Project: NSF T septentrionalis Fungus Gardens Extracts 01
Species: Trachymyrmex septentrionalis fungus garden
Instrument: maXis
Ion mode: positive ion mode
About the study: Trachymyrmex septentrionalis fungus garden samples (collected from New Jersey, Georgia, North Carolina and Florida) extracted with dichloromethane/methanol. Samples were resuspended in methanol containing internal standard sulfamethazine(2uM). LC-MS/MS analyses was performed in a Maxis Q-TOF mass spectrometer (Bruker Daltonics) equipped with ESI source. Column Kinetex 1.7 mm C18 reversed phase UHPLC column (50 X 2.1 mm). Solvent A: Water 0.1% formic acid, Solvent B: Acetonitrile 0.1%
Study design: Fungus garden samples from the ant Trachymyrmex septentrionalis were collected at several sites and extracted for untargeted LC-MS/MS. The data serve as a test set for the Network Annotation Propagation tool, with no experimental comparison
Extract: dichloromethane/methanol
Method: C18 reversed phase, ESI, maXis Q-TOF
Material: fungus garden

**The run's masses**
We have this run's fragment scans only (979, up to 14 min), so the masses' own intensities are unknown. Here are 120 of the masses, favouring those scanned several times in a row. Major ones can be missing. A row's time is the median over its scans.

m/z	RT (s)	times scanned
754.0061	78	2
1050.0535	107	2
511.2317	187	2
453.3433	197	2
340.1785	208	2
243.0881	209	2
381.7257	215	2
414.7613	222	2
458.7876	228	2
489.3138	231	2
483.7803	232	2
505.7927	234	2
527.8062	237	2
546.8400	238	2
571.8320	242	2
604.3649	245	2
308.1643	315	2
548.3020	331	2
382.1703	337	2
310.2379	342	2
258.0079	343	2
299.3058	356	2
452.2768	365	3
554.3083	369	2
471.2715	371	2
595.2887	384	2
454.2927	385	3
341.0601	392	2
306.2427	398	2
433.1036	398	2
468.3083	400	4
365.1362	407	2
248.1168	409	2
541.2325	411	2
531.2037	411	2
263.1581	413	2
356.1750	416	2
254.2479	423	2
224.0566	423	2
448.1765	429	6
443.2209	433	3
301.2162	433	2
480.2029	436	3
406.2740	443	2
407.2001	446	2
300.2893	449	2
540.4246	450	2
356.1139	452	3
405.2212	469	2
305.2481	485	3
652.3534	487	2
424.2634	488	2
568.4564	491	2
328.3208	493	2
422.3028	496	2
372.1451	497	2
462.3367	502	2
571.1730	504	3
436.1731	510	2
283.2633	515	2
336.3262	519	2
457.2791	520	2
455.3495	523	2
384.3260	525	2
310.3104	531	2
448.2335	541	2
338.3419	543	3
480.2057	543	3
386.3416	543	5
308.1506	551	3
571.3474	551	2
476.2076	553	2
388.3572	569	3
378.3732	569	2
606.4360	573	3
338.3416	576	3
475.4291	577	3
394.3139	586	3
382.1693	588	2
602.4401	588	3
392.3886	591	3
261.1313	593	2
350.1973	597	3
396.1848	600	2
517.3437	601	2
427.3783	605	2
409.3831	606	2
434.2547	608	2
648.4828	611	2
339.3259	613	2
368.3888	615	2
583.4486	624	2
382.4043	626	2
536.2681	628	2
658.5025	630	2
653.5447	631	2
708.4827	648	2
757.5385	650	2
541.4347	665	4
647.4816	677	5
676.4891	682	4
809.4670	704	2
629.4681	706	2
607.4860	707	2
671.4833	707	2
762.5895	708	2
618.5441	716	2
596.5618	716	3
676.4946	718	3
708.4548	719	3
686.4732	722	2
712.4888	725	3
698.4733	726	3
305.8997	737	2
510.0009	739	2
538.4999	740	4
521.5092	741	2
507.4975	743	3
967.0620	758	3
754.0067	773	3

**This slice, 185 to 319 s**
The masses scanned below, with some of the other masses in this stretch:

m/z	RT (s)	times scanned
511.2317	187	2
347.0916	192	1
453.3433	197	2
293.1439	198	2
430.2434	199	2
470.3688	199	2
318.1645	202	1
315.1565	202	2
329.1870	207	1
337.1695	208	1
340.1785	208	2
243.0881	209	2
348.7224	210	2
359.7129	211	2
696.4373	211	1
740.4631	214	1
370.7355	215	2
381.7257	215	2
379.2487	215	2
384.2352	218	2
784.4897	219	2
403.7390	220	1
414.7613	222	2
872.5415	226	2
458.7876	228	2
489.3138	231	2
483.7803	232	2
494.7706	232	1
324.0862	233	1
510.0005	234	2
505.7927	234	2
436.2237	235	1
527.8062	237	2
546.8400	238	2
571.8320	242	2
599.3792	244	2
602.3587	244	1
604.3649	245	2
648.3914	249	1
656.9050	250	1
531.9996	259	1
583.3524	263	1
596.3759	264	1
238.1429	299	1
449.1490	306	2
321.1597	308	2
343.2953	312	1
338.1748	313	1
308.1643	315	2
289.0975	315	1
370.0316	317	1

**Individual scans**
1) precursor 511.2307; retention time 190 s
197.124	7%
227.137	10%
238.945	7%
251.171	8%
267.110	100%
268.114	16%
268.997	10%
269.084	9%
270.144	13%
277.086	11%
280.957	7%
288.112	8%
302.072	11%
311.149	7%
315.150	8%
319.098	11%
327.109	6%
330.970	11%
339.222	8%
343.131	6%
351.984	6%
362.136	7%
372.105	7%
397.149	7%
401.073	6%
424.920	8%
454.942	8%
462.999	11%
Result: Best ion formula, uncertain: C28H32N4NaO4+. This ion alone may not settle the call.
Assigned peaks:
- 197.124: C5H17N4O4+
- 227.137: C9H20N2NaO3+
- 251.171: C9H23N4O4+
- 267.110: C14H16N2NaO2+
- 270.144: C12H20N3O4+
- 277.086: C18H13O3+
- 288.112: C18H14N3O+
- 315.150: C21H19N2O+
- 319.098: C20H15O4+
- 362.136: C20H21NNaO4+

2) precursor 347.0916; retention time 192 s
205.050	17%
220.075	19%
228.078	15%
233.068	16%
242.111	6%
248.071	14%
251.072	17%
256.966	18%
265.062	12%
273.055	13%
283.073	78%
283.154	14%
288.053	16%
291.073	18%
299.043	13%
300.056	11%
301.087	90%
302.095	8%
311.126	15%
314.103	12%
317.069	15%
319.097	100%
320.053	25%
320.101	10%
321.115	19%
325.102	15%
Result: Best ion formula, uncertain: C21H15O5+. This scan alone may not settle the call.

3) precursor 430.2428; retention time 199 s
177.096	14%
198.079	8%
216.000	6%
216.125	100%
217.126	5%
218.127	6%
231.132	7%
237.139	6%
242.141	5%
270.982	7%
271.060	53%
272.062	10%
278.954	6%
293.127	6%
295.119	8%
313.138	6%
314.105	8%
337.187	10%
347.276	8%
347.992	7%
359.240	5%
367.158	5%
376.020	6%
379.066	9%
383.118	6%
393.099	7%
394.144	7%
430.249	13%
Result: Best ion formula, uncertain: C21H36NO8+. This scan alone may not settle the call. Much of the strong signal is not assigned to this ion.

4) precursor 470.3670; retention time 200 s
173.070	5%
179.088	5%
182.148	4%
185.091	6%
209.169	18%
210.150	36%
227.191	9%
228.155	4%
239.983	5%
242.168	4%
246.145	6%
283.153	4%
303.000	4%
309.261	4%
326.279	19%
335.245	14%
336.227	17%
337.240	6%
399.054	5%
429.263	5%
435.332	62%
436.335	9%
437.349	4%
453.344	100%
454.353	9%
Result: C24H48N5O4+; most likely C24H44N4O4 as [M+NH4]+. No structure assigned.
Structure candidates for C24H44N4O4 [M+NH4]+, most likely first:
- O=C1CCCCC(=O)NCCCCCCNC(=O)CCCCC(=O)NCCCCCCN1, p=45%
- O=C1CCCCCNC(=O)CCCCCNC(=O)CCCCCNC(=O)CCCCCN1, p=5%
- something else, p=50%
Assigned peaks:
- 185.091: C8H13N2O3+
- 246.145: C10H20N3O4+
- 326.279: C18H36N3O2+
- 335.245: C20H33NO3+•
- 435.332: C24H43N4O3+ (loss of H2O + NH3)
- 453.344: C24H45N4O4+ (loss of NH3)

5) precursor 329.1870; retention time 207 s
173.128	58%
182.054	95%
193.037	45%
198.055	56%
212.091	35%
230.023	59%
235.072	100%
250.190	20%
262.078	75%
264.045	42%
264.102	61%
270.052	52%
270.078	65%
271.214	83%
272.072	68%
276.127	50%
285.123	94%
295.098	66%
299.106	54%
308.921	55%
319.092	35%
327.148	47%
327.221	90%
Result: Best ion formula, uncertain: C19H25N2O3+. This scan alone may not settle the call. Much of the strong signal is not assigned to this ion.

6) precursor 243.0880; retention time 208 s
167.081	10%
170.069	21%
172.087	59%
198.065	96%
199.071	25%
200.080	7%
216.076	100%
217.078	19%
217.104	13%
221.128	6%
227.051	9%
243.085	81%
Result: Losses from the precursor: HCN to 216.076. Formula candidates: C12H11N4O2+ 0.28. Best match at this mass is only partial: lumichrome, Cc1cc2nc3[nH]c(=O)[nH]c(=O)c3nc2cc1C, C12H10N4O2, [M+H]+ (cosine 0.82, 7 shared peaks).

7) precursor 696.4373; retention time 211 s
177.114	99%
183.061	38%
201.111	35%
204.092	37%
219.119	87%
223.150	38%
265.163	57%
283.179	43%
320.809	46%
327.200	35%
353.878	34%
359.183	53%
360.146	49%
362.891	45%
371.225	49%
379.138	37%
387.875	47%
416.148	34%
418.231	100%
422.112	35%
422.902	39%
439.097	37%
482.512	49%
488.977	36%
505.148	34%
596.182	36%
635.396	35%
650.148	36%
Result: Best ion formula, uncertain: C30H66NO16+. This scan alone may not settle the call. Much of the strong signal is not assigned to this ion.

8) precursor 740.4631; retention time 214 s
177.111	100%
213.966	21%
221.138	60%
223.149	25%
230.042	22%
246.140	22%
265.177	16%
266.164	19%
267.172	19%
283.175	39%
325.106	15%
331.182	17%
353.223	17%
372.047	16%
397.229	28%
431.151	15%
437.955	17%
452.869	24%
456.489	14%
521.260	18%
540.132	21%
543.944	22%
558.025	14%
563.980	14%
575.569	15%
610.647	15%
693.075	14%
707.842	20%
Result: Best ion formula, uncertain: C32H70NO17+. This scan alone may not settle the call.

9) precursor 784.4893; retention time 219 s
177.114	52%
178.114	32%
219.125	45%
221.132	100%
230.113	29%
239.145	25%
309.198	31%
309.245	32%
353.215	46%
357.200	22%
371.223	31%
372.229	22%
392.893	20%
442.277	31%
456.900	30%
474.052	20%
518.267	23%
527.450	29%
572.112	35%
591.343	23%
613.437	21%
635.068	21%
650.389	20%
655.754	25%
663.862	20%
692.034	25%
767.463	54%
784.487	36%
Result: Best ion formula, uncertain: C34H74NO18+. This scan alone may not settle the call.

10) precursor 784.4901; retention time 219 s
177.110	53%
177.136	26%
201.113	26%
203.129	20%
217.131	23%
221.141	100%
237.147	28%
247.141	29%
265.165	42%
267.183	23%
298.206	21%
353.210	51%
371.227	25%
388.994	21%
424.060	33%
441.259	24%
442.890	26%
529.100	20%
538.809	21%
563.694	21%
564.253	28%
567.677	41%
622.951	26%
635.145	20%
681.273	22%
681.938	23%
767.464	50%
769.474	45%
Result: Best ion formula, uncertain: C34H74NO18+.

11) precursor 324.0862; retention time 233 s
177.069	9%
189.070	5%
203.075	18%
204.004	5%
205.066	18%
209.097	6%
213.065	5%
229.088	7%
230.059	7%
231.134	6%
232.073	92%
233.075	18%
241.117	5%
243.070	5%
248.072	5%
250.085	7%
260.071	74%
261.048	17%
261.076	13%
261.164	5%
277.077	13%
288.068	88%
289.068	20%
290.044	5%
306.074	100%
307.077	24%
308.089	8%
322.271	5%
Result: C18H14NO5+; most likely C18H13NO5 as [M+H]+. No structure assigned.

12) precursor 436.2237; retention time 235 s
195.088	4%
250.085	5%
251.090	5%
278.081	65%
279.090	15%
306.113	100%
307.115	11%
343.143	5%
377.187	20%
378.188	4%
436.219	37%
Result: Best ion formula, uncertain: C25H30N3O4+. This scan alone may not settle the call.
Assigned peaks:
- 250.085: C16H12NO2+
- 278.081: C17H12NO3+
- 279.090: C17H13NO3+•
- 306.113: C19H16NO3+
- 343.143: C22H19N2O2+
- 377.187: C23H25N2O3+ (loss of C2H5NO)
- 436.219: precursor

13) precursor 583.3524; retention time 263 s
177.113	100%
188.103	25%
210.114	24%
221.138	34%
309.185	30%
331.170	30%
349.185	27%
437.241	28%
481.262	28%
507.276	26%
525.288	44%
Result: Formula candidates: C29H51N4O6S+ 0.12.

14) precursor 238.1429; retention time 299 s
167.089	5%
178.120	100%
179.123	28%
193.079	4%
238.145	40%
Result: Best ion formula, uncertain: C13H20NO3+. This scan alone may not settle the call. Much of the strong signal is not assigned to this ion.

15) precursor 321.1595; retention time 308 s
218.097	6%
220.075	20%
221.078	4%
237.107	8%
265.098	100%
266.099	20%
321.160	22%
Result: Best ion formula, uncertain: C20H21N2O2+.
Assigned peaks:
- 218.097: C16H12N+
- 220.075: C15H10NO+
- 265.098: C16H13N2O2+ (loss of C4H8)
- 321.160: precursor

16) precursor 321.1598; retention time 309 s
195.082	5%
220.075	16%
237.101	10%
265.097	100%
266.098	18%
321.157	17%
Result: Best ion formula, uncertain: C20H21N2O2+.
Assigned peaks:
- 220.075: C15H10NO+
- 265.097: C16H13N2O2+ (loss of C4H8)
- 321.157: precursor

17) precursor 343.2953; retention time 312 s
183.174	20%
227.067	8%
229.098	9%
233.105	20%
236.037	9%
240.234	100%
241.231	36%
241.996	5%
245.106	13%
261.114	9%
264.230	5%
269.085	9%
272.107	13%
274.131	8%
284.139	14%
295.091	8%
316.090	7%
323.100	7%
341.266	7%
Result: Composition C19H39N2O3+; not identified further.

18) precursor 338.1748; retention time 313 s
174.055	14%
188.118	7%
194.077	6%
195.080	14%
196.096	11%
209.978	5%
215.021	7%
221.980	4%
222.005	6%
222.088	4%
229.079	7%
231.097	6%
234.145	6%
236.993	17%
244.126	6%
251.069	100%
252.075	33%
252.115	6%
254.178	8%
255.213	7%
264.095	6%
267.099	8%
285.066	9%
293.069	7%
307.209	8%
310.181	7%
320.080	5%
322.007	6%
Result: Best ion formula, uncertain: C21H24NO3+.

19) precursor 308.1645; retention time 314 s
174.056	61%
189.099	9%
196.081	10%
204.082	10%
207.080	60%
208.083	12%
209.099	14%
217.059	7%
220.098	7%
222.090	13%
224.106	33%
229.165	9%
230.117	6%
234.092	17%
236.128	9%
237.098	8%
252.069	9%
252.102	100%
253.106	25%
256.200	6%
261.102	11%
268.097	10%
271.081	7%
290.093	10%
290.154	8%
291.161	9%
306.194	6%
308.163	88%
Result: Best ion formula, uncertain: C20H22NO2+.
Assigned peaks:
- 207.080: C15H11O+
- 224.106: C15H14NO+ (loss of C5H8O)
- 230.117: C14H16NO2+ (loss of C6H6)
- 234.092: C16H12NO+ (loss of C4H10O)
- 252.102: C16H14NO2+ (loss of C4H8)
- 290.154: C20H20NO+ (loss of H2O)
- 308.163: precursor

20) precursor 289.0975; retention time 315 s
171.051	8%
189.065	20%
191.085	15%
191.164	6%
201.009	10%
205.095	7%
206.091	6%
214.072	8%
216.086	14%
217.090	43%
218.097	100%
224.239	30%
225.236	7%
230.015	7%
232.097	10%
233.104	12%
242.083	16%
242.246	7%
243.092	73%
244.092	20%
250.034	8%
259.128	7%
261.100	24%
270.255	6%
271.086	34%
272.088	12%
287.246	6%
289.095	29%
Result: C18H13N2O2+; most likely C18H12N2O2 as [M+H]+. No structure assigned.
Assigned peaks:
- 189.065: C10H9N2O2+
- 191.085: C15H11+ (loss of C3H2N2O2)
- 218.097: C16H12N+ (loss of C2HNO2)
- 242.083: C17H10N2+•
- 243.092: C17H11N2+ (loss of CH2O2)
- 271.086: C18H11N2O+ (loss of H2O)
- 289.095: precursor

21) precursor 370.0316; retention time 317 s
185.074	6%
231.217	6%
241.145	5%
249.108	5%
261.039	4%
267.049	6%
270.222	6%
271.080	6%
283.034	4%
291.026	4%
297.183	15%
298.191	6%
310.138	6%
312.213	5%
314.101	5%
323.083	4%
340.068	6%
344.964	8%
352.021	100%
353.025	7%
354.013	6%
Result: Best ion formula, uncertain: C16H12Cl2F2N3O+.
Assigned peaks:
- 267.049: C13H10ClF2N2+
- 352.021: C16H10Cl2F2N3+ (loss of H2O)

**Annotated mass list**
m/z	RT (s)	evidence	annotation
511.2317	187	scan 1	tentatively C28H32N4NaO4+
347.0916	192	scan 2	tentatively C21H15O5+
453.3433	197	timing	probably [M+H]+ of the molecule that gives 470.3688 (C24H44N4O4)
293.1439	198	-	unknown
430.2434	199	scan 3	tentatively C21H36NO8+ (the spectrum may be mixed)
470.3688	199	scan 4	probably C24H44N4O4 [M+NH4]+
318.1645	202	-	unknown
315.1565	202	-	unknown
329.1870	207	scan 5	tentatively C19H25N2O3+ (the spectrum may be mixed)
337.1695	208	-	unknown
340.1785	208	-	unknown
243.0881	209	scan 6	unknown
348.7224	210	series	likely a PEG-type polymer or detergent, one of a series 44.026 Da apart in neutral mass
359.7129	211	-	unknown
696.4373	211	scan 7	tentatively C30H66NO16+ (the spectrum may be mixed)
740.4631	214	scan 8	tentatively C32H70NO17+
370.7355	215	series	likely a PEG-type polymer or detergent, one of a series 44.026 Da apart in neutral mass
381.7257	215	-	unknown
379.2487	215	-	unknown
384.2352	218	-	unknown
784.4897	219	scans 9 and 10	tentatively C34H74NO18+
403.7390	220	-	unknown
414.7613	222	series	likely a PEG-type polymer or detergent, one of a series 44.026 Da apart in neutral mass
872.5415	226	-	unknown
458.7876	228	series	likely a PEG-type polymer or detergent, one of a series 44.026 Da apart in neutral mass
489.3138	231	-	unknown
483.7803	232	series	likely a PEG-type polymer or detergent, one of a series 44.026 Da apart in neutral mass
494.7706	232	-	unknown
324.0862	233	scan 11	probably C18H13NO5 [M+H]+
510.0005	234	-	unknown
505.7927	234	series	likely a PEG-type polymer or detergent, one of a series 44.026 Da apart in neutral mass
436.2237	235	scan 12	tentatively C25H30N3O4+
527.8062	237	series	likely a PEG-type polymer or detergent, one of a series 44.026 Da apart in neutral mass
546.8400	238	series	likely a PEG-type polymer or detergent, one of a series 44.026 Da apart in neutral mass
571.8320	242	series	likely a PEG-type polymer or detergent, one of a series 44.026 Da apart in neutral mass
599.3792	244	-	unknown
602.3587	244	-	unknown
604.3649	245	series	likely a PEG-type polymer or detergent, one of a series 44.026 Da apart in neutral mass
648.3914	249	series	likely a PEG-type polymer or detergent, one of a series 44.026 Da apart in neutral mass
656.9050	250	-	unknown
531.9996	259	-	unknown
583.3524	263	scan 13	unknown
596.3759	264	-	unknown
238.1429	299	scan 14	tentatively C13H20NO3+ (the spectrum may be mixed)
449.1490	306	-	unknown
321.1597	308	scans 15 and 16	tentatively C20H21N2O2+
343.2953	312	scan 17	probably C19H39N2O3+
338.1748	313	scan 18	tentatively C21H24NO3+
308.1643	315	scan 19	tentatively C20H22NO2+
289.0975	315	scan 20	probably C18H12N2O2 [M+H]+
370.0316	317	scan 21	tentatively C16H12Cl2F2N3O+

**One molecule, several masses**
- At 199 s, 2 masses probably come from one molecule, C24H44N4O4: 470.3688 [M+NH4]+ and 453.3433 [M+H]+.